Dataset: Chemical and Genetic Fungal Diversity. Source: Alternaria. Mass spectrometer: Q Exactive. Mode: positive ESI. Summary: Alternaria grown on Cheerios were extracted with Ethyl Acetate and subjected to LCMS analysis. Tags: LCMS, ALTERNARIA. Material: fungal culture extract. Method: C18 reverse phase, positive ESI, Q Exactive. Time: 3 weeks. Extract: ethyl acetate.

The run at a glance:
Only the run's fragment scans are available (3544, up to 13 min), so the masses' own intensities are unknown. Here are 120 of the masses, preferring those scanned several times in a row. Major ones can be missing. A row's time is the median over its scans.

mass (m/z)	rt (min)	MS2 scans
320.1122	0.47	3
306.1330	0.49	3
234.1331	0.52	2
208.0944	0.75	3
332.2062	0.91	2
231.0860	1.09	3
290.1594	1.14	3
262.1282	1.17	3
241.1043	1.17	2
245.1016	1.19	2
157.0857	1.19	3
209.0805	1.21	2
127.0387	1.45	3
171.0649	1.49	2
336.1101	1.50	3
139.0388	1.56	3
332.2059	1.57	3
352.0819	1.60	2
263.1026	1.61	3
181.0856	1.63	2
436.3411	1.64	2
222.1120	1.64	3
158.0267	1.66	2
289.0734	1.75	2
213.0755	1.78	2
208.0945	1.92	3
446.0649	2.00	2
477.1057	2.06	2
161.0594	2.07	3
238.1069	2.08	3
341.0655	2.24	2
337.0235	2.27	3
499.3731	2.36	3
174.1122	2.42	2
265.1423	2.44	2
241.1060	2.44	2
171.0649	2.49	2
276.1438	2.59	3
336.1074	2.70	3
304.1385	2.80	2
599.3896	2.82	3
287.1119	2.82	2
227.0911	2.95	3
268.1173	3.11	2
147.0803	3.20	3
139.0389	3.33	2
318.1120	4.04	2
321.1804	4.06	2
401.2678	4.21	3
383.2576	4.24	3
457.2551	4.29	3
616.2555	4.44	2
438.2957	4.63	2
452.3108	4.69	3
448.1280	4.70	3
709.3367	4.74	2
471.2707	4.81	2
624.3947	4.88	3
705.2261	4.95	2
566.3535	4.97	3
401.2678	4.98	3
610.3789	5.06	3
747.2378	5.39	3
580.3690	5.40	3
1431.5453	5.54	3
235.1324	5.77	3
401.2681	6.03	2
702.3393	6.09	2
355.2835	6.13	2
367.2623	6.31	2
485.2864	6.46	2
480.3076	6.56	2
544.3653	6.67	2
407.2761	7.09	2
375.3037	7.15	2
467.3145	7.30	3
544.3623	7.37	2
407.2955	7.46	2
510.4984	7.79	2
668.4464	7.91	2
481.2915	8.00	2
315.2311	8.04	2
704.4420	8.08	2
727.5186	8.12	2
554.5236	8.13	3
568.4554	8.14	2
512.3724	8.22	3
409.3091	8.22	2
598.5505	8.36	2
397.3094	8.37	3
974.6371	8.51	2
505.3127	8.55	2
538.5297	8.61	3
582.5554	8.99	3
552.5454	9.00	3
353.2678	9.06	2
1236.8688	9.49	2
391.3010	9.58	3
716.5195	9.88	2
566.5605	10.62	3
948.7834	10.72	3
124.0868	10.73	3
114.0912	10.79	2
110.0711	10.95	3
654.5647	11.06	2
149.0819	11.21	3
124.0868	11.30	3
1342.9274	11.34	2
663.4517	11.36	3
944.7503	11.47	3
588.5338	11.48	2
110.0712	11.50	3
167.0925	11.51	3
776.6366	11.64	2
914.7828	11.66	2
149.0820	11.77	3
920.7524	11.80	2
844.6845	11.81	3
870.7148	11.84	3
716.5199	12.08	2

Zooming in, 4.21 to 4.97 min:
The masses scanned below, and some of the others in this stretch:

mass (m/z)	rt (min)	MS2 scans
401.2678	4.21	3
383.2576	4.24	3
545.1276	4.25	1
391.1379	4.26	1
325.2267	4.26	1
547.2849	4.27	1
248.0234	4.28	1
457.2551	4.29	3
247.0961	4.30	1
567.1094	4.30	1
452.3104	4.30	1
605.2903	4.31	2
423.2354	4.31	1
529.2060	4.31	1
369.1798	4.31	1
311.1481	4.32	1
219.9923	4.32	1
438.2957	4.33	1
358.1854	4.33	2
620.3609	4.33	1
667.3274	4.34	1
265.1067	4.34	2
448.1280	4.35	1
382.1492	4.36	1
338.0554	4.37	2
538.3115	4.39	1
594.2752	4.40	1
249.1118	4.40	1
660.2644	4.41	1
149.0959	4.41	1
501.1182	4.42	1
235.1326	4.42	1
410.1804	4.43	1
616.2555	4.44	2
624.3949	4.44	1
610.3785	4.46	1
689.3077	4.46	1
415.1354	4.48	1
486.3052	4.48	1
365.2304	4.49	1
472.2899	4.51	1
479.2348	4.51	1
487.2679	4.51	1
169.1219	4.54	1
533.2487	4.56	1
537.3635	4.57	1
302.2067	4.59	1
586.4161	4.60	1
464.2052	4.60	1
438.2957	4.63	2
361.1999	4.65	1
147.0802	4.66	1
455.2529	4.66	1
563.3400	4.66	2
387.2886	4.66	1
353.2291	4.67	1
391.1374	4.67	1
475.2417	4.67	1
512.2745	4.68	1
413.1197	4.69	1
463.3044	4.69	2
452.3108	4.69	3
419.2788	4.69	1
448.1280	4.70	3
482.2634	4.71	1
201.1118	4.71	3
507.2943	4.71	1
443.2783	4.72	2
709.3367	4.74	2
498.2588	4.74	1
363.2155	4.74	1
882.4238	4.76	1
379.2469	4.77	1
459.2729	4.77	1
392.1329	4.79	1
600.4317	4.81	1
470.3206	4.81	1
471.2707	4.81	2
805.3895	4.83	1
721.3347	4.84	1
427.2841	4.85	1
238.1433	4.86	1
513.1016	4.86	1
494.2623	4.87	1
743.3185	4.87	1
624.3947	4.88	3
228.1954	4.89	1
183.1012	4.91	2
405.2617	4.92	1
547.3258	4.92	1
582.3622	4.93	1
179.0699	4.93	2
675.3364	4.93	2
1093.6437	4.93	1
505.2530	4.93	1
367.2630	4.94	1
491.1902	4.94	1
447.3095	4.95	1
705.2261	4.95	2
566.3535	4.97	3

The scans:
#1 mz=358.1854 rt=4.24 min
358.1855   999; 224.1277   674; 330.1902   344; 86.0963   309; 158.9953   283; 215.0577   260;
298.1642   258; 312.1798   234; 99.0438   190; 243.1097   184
The ion is C17H28NO7+. (p = 0.99).
Peak formulas, by exact mass: 358.1855: C17H28NO7+ precursor | 330.1902: C16H28NO6+ (CO lost) | 312.1798: C16H26NO5+ (CH2O2 lost) | 298.1642: C15H24NO5+ (C2H4O2 lost) | 243.1097: C11H17NO5+• | 224.1277: C12H18NO3+ | 99.0438: C5H7O2+ | 86.0963: C5H12N+

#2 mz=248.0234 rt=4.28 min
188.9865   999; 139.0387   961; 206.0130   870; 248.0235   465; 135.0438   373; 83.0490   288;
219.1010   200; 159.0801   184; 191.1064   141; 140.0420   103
C10H12Cl2NO2+; most likely C10H11Cl2NO2 as [M+H]+. No structure assigned. (p = 0.99).
Peak formulas, by exact mass: 248.0235: C10H12Cl2NO2+ precursor | 206.0130: C8H10Cl2NO+ (C2H2O lost) | 188.9865: C8H7Cl2O+ (C2H5NO lost) | 135.0438: C8H7O2+ | 83.0490: C5H7O+

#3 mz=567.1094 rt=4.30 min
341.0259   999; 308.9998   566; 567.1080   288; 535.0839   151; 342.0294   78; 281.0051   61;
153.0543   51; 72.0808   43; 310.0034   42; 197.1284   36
Mass differences fit CH4O to 535.0839. Small ions: 153.0543 C8H9O3+.

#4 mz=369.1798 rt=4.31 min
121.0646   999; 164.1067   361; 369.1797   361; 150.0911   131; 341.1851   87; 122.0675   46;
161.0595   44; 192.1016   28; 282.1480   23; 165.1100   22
C21H25N2O4+; most likely C21H24N2O4 as [M+H]+. No structure assigned. (p = 0.99).
Candidates for C21H24N2O4 [M+H]+, with the chance of each: 16% COc1ccc(CC2NC(=O)C(Cc3ccc(OC)cc3)N(C)C2=O)cc1 (in silico) | 4% COc1ccc(CC2C(=O)N(C)C(Cc3ccc(O)cc3)C(=O)N2C)cc1 (in silico) | 80% none of these
Peak formulas, by exact mass: 369.1797: C21H25N2O4+ precursor | 341.1851: C20H25N2O3+ (CO lost) | 164.1067: C10H14NO+ | 161.0595: C10H9O2+ | 150.0911: C9H12NO+ | 121.0646: C8H9O+

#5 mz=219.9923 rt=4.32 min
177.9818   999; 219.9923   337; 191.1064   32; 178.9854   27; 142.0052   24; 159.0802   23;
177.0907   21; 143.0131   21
C8H8Cl2NO2+; most likely C8H7Cl2NO2 as [M+H]+. No structure assigned. This spectrum alone may not be enough to confirm it. (p = 0.70).
Candidates for C8H7Cl2NO2 [M+H]+, with the chance of each: 33% N-(3,5-dichloro-4-hydroxyphenyl)acetamide, CC(=O)Nc1cc(Cl)c(O)c(Cl)c1 | 67% none of these
Peak formulas, by exact mass: 219.9923: C8H8Cl2NO2+ precursor | 177.9818: C6H6Cl2NO+ (C2H2O lost)

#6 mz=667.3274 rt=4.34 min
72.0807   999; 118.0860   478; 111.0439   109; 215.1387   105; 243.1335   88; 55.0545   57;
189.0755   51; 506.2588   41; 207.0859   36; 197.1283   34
Tentative formulas, best first: C29H51N2O15+, score 0.31. Small ions: 118.0860 C5H12NO2+, 111.0439 C6H7O2+, 72.0807 C4H10N+, 55.0545 C4H7+.

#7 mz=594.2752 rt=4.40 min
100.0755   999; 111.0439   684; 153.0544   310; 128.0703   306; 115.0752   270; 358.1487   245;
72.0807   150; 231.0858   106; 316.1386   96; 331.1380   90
C26H44NO14+; most likely C26H43NO14 as [M+H]+. No structure assigned. (p = 0.94).
Peak formulas, by exact mass: 358.1487: C16H24NO8+ | 331.1380: C15H23O8+ | 316.1386: C14H22NO7+ | 231.0858: C10H15O6+ | 153.0544: C8H9O3+ | 128.0703: C6H10NO2+ | 115.0752: C6H11O2+ | 111.0439: C6H7O2+ | 100.0755: C5H10NO+ | 72.0807: C4H10N+

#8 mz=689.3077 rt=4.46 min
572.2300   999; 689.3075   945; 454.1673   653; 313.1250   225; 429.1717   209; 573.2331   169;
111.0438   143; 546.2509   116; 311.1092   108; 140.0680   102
Small ions: 111.0438 C6H7O2+.

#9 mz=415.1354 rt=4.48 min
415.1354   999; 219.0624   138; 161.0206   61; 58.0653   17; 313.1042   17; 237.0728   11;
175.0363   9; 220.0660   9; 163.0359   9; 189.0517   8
The ion is C20H24NaO8+. (p = 0.97).
Peak formulas, by exact mass: 415.1354: C20H24NaO8+ precursor | 313.1042: C16H18NaO5+ | 237.0728: C10H14NaO5+ | 219.0624: C10H12NaO4+ | 189.0517: C9H10NaO3+ | 175.0363: C8H8NaO3+ | 163.0359: C7H8NaO3+ | 161.0206: C7H6NaO3+

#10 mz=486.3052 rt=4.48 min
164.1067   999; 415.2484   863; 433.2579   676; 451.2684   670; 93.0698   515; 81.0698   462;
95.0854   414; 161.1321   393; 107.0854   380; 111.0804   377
The ion is C25H44NO8+. (p = 1.00).
Peak formulas, by exact mass: 451.2684: C25H39O7+ (H2O + NH3 lost) | 433.2579: C25H37O6+ (2 H2O + NH3 lost) | 415.2484: C25H35O5+ | 164.1067: C10H14NO+ | 161.1321: C12H17+ | 111.0804: C7H11O+ | 107.0854: C8H11+ | 95.0854: C7H11+ | 93.0698: C7H9+ | 81.0698: C6H9+

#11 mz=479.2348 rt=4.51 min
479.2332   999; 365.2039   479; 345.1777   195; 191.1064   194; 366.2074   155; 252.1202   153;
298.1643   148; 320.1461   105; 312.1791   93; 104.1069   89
Small ions: 104.1069 C5H14NO+. Often a marker: 104.1069 (choline); isomers are possible.

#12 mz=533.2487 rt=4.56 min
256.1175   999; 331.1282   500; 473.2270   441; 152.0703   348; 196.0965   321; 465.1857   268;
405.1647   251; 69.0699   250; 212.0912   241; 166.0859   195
Tentative formulas, best first: C27H37N2O9+, score 0.53. Assuming C27H37N2O9+: peaks explained: 473.2270 C25H33N2O7+, 465.1857 C22H29N2O9+, 405.1647 C20H25N2O7+, 331.1282 C17H19N2O5+, 256.1175 C12H18NO5+, 212.0912 C10H14NO4+, 196.0965 C10H14NO3+, 166.0859 C9H12NO2+, 152.0703 C8H10NO2+, 69.0699 C5H9+. Mass differences fit C2H4O2 to 473.2270, C5H8 to 465.1857.

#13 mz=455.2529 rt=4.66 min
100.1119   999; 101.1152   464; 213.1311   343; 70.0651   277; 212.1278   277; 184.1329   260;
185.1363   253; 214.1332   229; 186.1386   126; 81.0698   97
Best ion formula, uncertain: C26H35N2O5+. (p = 0.59).
Peak formulas, by exact mass: 212.1278: C11H18NO3+ | 184.1329: C10H18NO2+ | 100.1119: C6H14N+ | 81.0698: C6H9+ | 70.0651: C4H8N+

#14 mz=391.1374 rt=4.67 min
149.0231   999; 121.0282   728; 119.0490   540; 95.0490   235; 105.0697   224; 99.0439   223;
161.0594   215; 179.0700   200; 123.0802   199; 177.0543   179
The ion is C20H23O8+. (p = 0.95).
Peak formulas, by exact mass: 179.0700: C10H11O3+ | 177.0543: C10H9O3+ | 161.0594: C10H9O2+ | 149.0231: C8H5O3+ | 123.0802: C8H11O+ | 121.0282: C7H5O2+ | 119.0490: C8H7O+ | 105.0697: C8H9+ | 99.0439: C5H7O2+ | 95.0490: C6H7O+

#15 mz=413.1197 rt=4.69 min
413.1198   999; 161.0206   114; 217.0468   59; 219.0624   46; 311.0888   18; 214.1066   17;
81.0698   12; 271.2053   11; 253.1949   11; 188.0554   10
C20H22NaO8+; most likely C20H22O8 as [M+Na]+. No structure assigned. (p = 0.92).
Peak formulas, by exact mass: 413.1198: C20H22NaO8+ precursor | 311.0888: C16H16NaO5+ | 219.0624: C10H12NaO4+ | 217.0468: C10H10NaO4+ | 161.0206: C7H6NaO3+ | 81.0698: C6H9+

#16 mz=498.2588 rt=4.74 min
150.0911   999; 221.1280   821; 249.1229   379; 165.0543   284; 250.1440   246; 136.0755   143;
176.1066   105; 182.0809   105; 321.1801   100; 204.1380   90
C27H36N3O6+; most likely C27H35N3O6 as [M+H]+. No structure assigned. (p = 0.99).
Candidates for C27H35N3O6 [M+H]+, with the chance of each: 11% COc1ccc(CC(N)C(=O)NC(C)C(=O)NC(Cc2ccc(OCC=C(C)C)cc2)C(=O)O)cc1 (in silico) | 89% none of these
Peak formulas, by exact mass: 321.1801: C17H25N2O4+ | 250.1440: C14H20NO3+ | 249.1229: C13H17N2O3+ | 221.1280: C12H17N2O2+ | 204.1380: C13H18NO+ | 182.0809: C9H12NO3+ | 176.1066: C11H14NO+ | 165.0543: C9H9O3+ | 150.0911: C9H12NO+ | 136.0755: C8H10NO+

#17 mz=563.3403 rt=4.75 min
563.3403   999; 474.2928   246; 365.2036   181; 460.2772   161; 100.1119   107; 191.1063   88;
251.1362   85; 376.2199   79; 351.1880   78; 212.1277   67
C27H48N4NaO7+; most likely C27H48N4O7 as [M+Na]+. No structure assigned. (p = 0.93).
Peak formulas, by exact mass: 563.3403: C27H48N4NaO7+ precursor | 474.2928: C24H41N3NaO5+ (C3H7NO2 lost) | 460.2772: C23H39N3NaO5+ | 376.2199: C18H31N3NaO4+ | 251.1362: C11H20N2NaO3+ | 212.1277: C11H18NO3+ | 191.1063: C12H15O2+ | 100.1119: C6H14N+

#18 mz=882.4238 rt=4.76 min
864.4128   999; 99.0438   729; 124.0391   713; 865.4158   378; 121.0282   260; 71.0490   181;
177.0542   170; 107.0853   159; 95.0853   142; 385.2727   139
Mass differences fit H2O to 864.4128. Small ions: 124.0391 C6H6NO2+, 107.0853 C8H11+, 99.0438 C5H7O2+, 95.0853 C7H11+, 71.0490 C4H7O+.

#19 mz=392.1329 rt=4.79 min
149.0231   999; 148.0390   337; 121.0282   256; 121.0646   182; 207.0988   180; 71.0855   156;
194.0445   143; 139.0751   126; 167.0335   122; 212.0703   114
Best ion formula, uncertain: C19H22NO8+. (p = 0.77).
Peak formulas, by exact mass: 212.0703: C13H10NO2+ | 194.0445: C9H8NO4+ | 167.0335: C8H7O4+ | 149.0231: C8H5O3+ | 148.0390: C8H6NO2+ | 139.0751: C8H11O2+ | 121.0646: C8H9O+ | 121.0282: C7H5O2+ | 71.0855: C5H11+

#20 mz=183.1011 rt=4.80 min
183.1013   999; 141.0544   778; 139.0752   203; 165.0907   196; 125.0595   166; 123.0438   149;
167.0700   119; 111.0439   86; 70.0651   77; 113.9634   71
The ion is C10H15O3+. (p = 1.00).
Peak formulas, by exact mass: 183.1013: C10H15O3+ precursor | 167.0700: C9H11O3+ (CH4 lost) | 165.0907: C10H13O2+ (H2O lost) | 141.0544: C7H9O3+ (C3H6 lost) | 139.0752: C8H11O2+ (C2H4O lost) | 125.0595: C7H9O2+ (C3H6O lost) | 123.0438: C7H7O2+ (C3H8O lost) | 111.0439: C6H7O2+ (C4H8O lost)

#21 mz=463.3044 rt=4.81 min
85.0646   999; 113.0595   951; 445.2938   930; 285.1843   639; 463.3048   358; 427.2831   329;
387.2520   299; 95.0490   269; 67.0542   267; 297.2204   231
The ion is C27H43O6+. (p = 1.00).
Peak formulas, by exact mass: 463.3048: C27H43O6+ precursor | 445.2938: C27H41O5+ (H2O lost) | 427.2831: C27H39O4+ (2 H2O lost) | 387.2520: C24H35O4+ (C3H8O2 lost) | 297.2204: C21H29O+ | 285.1843: C19H25O2+ | 113.0595: C6H9O2+ | 95.0490: C6H7O+ | 85.0646: C5H9O+ | 67.0542: C5H7+

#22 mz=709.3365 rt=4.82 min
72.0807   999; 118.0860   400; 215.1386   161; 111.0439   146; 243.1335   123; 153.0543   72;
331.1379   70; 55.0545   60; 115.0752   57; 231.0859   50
Tentative formulas, best first: C31H53N2O16+, score 0.23. Small ions: 153.0543 C8H9O3+, 118.0860 C5H12NO2+, 115.0752 C6H11O2+, 111.0439 C6H7O2+, 72.0807 C4H10N+, 55.0545 C4H7+.

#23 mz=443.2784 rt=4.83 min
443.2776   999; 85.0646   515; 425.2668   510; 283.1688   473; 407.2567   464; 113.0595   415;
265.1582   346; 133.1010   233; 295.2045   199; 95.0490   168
The ion is C27H39O5+. (p = 1.00).
Peak formulas, by exact mass: 443.2776: C27H39O5+ precursor | 425.2668: C27H37O4+ (H2O lost) | 407.2567: C27H35O3+ (2 H2O lost) | 295.2045: C21H27O+ | 283.1688: C19H23O2+ | 265.1582: C19H21O+ | 133.1010: C10H13+ | 113.0595: C6H9O2+ | 95.0490: C6H7O+ | 85.0646: C5H9O+

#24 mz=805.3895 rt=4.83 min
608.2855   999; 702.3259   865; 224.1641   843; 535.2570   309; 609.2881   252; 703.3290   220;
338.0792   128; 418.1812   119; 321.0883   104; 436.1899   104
Not annotated.

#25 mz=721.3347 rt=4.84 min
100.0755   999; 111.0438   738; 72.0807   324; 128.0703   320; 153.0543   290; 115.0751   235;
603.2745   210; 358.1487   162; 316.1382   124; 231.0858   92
Small ions: 153.0543 C8H9O3+, 128.0703 C6H10NO2+, 115.0751 C6H11O2+, 111.0438 C6H7O2+, 100.0755 C5H10NO+, 72.0807 C4H10N+.

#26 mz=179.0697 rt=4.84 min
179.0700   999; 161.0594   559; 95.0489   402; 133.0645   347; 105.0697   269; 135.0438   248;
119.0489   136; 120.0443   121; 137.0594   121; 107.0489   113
C10H11O3+; most likely C10H10O3 as [M+H]+. No structure assigned. (p = 0.86).
Peak formulas, by exact mass: 179.0700: C10H11O3+ precursor | 161.0594: C10H9O2+ (H2O lost) | 137.0594: C8H9O2+ (C2H2O lost) | 135.0438: C8H7O2+ (C2H4O lost) | 133.0645: C9H9O+ (CH2O2 lost) | 119.0489: C8H7O+ (C2H4O2 lost) | 107.0489: C7H7O+ (C3H4O2 lost) | 105.0697: C8H9+ (C2H2O3 lost) | 95.0489: C6H7O+ (C4H4O2 lost)

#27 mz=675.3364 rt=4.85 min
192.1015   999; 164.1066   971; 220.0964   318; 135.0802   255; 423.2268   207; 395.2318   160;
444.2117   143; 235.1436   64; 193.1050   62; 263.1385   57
Best ion formula, uncertain: C37H47N4O8+. (p = 0.51).
Peak formulas, by exact mass: 444.2117: C23H30N3O6+ | 423.2268: C25H31N2O4+ | 395.2318: C24H31N2O3+ | 263.1385: C14H19N2O3+ | 235.1436: C13H19N2O2+ | 220.0964: C12H14NO3+ | 192.1015: C11H14NO2+ | 164.1066: C10H14NO+ | 135.0802: C9H11O+

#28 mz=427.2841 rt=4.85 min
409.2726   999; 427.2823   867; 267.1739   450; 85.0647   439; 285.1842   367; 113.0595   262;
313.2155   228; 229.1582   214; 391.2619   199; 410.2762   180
The ion is C27H39O4+. (p = 0.99).
Peak formulas, by exact mass: 427.2823: C27H39O4+ precursor | 409.2726: C27H37O3+ (H2O lost) | 391.2619: C27H35O2+ (2 H2O lost) | 313.2155: C21H29O2+ | 285.1842: C19H25O2+ | 267.1739: C19H23O+ | 229.1582: C16H21O+ | 113.0595: C6H9O2+ | 85.0647: C5H9O+

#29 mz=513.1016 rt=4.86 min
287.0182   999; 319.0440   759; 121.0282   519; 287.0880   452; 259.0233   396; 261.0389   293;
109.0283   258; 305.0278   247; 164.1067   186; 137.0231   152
Likely metal adduct ion. (p = 0.53)

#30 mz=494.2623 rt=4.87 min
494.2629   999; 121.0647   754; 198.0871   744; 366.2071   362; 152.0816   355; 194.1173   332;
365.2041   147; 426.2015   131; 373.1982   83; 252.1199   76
Small ions: 152.0816 C7H10N3O+, 121.0647 C8H9O+.

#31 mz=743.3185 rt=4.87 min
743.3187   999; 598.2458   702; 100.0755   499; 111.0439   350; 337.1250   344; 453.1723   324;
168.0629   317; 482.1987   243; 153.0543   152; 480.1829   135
Small ions: 153.0543 C8H9O3+, 111.0439 C6H7O2+, 100.0755 C5H10NO+.

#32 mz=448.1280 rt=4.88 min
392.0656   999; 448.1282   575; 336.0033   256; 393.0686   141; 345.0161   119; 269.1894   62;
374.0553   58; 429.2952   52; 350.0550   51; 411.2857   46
Likely metal adduct ion. (p = 0.50)

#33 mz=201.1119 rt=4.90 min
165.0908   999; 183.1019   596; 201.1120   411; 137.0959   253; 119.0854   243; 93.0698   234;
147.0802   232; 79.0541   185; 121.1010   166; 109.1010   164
The ion is C10H17O4+. (p = 1.00).
Peak formulas, by exact mass: 201.1120: C10H17O4+ precursor | 183.1019: C10H15O3+ (H2O lost) | 165.0908: C10H13O2+ (2 H2O lost) | 147.0802: C10H11O+ (3 H2O lost) | 137.0959: C9H13O+ (CH2O2 + H2O lost) | 119.0854: C9H11+ | 109.1010: C8H13+ (C2H4O4 lost) | 93.0698: C7H9+ | 79.0541: C6H7+

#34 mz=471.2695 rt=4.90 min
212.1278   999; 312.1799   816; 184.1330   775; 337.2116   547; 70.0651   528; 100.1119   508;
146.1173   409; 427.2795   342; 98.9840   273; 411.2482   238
C23H39N2O8+; most likely C23H38N2O8 as [M+H]+. No structure assigned. (p = 0.75).
Peak formulas, by exact mass: 427.2795: C22H39N2O6+ (CO2 lost) | 411.2482: C21H35N2O6+ (C2H4O2 lost) | 337.2116: C18H29N2O4+ | 312.1799: C16H26NO5+ | 212.1278: C11H18NO3+ | 184.1330: C10H18NO2+ | 146.1173: C7H16NO2+ | 100.1119: C6H14N+ | 70.0651: C4H8N+

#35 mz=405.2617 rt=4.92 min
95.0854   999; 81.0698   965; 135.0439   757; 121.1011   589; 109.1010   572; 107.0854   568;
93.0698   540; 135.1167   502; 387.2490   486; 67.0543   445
The ion is C24H37O5+. A better scan would help confirm this. (p = 0.96).
Peak formulas, by exact mass: 135.1167: C10H15+ | 135.0439: C8H7O2+ | 109.1010: C8H13+ | 107.0854: C8H11+ | 95.0854: C7H11+ | 93.0698: C7H9+ | 81.0698: C6H9+ | 67.0543: C5H7+

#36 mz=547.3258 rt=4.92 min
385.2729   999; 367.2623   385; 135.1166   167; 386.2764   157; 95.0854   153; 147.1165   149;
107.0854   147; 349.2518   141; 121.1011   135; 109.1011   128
C31H47O8+; most likely C31H46O8 as [M+H]+. No structure assigned. (p = 0.85).
Peak formulas, by exact mass: 385.2729: C25H37O3+ | 367.2623: C25H35O2+ | 349.2518: C25H33O+ | 147.1165: C11H15+ | 135.1166: C10H15+ | 109.1011: C8H13+ | 107.0854: C8H11+ | 95.0854: C7H11+

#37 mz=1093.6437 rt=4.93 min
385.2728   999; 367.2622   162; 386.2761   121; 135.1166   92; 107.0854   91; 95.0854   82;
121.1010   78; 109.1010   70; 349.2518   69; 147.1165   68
Comes out with scan 36, and the two masses fit one molecule, C31H46O8, as [M+H]+ there and [2M+H]+ here. Without that clue: Small ions: 147.1165 C11H15+, 135.1166 C10H15+, 109.1010 C8H13+, 107.0854 C8H11+, 95.0854 C7H11+.

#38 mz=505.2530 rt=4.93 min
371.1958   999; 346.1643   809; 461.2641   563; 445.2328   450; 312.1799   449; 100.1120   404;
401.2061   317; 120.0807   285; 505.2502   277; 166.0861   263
The ion is C26H37N2O8+. (p = 0.92).
Peak formulas, by exact mass: 505.2502: C26H37N2O8+ precursor | 461.2641: C25H37N2O6+ (CO2 lost) | 445.2328: C24H33N2O6+ (C2H4O2 lost) | 401.2061: C22H29N2O5+ | 371.1958: C21H27N2O4+ | 346.1643: C19H24NO5+ | 312.1799: C16H26NO5+ | 166.0861: C9H12NO2+ | 120.0807: C8H10N+ | 100.1120: C6H14N+

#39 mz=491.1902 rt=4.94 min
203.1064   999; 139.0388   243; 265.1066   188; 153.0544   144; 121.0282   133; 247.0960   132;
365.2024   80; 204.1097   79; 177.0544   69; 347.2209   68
Tentative formulas, best first: C25H31O10+, score 0.77. Assuming C25H31O10+: peaks explained: 265.1066 C14H17O5+, 247.0960 C14H15O4+, 203.1064 C13H15O2+, 177.0544 C10H9O3+, 153.0544 C8H9O3+, 139.0388 C7H7O3+, 121.0282 C7H5O2+.

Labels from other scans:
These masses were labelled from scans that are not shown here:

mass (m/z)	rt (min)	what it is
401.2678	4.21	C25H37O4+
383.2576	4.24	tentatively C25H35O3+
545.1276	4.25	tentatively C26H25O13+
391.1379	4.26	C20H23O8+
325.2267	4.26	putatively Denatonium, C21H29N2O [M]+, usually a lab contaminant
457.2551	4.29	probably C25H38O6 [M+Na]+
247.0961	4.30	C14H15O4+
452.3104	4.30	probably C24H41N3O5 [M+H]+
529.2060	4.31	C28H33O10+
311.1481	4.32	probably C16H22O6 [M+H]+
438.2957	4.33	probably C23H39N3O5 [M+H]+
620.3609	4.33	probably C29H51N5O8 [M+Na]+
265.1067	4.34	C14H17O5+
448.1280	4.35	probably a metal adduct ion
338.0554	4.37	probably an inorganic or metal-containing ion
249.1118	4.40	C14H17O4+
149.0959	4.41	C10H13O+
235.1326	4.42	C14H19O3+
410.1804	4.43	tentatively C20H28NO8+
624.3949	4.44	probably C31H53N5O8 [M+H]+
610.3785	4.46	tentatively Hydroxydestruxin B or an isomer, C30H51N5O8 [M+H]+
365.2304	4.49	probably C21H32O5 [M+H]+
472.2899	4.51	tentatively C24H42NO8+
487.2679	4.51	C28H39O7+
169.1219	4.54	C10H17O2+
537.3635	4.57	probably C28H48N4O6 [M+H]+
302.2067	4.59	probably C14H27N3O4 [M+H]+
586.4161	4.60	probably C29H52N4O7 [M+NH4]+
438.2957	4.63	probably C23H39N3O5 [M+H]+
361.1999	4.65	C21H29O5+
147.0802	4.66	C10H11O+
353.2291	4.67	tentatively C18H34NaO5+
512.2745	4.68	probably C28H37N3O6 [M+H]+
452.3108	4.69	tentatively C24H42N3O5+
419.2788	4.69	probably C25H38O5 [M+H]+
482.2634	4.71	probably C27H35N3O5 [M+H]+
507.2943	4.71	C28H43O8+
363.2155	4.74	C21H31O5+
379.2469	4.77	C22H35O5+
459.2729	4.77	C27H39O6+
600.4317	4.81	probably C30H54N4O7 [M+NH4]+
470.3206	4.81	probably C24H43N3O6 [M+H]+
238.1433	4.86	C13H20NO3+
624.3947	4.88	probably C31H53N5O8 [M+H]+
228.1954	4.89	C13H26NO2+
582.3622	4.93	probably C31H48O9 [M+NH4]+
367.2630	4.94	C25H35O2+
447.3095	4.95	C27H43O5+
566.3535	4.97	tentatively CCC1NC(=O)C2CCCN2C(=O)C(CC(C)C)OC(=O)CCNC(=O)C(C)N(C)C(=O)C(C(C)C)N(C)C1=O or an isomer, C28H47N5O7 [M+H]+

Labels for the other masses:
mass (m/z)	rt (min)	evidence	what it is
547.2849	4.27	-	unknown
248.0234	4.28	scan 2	probably C10H11Cl2NO2 [M+H]+
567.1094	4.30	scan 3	unknown
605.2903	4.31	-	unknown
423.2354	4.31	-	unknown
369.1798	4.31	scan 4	probably C21H24N2O4 [M+H]+
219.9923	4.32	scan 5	probably C8H7Cl2NO2 [M+H]+
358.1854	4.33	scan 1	C17H28NO7+
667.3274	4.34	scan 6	unknown
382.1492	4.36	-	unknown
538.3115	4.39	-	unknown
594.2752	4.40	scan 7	probably C26H43NO14 [M+H]+
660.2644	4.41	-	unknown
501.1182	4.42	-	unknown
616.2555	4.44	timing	probably [M+Na]+ of the molecule that gives 594.2752 (C26H43NO14)
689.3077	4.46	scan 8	unknown
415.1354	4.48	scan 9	C20H24NaO8+
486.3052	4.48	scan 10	C25H44NO8+
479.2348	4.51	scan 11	unknown
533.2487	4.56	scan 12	unknown
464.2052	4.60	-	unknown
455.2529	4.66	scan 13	tentatively C26H35N2O5+
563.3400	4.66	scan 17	probably C27H48N4O7 [M+Na]+
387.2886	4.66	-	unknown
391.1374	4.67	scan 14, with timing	probably [M+H]+ of the molecule that gives 413.1197 (C20H22O8)
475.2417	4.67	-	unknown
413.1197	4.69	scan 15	probably C20H22O8 [M+Na]+
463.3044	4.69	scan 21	C27H43O6+
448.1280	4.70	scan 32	probably a metal adduct ion
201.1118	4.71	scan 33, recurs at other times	C10H17O4+ (perhaps background, or a peak's tail)
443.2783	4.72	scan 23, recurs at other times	C27H39O5+ (perhaps background, or a peak's tail)
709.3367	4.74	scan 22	unknown
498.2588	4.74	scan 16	probably C27H35N3O6 [M+H]+
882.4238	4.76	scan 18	unknown
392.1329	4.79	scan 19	tentatively C19H22NO8+
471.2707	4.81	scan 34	probably C23H38N2O8 [M+H]+
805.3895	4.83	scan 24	unknown
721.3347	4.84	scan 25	unknown
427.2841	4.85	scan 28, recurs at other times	C27H39O4+ (perhaps background, or a peak's tail)
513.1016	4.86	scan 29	probably a metal adduct ion
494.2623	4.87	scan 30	unknown
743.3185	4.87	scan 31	unknown
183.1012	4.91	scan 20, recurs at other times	C10H15O3+ (perhaps background, or a peak's tail)
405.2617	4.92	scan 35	probably C24H37O5+
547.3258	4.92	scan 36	probably C31H46O8 [M+H]+
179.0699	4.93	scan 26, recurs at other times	probably C10H10O3 [M+H]+ (perhaps background, or a peak's tail)
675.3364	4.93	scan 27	tentatively C37H47N4O8+
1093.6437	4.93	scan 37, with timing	probably [2M+H]+ of the molecule that gives 547.3258 (C31H46O8)
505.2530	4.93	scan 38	C26H37N2O8+
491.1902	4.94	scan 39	unknown
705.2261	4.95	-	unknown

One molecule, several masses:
- At 4.40 min, 2 masses probably come from one molecule, C26H43NO14: 594.2752 [M+H]+ and 616.2555 [M+Na]+.
- At 4.69 min, 2 masses probably come from one molecule, C20H22O8: 413.1197 [M+Na]+ and 391.1374 [M+H]+.
- At 4.92 min, 2 masses probably come from one molecule, C31H46O8: 547.3258 [M+H]+ and 1093.6437 [2M+H]+.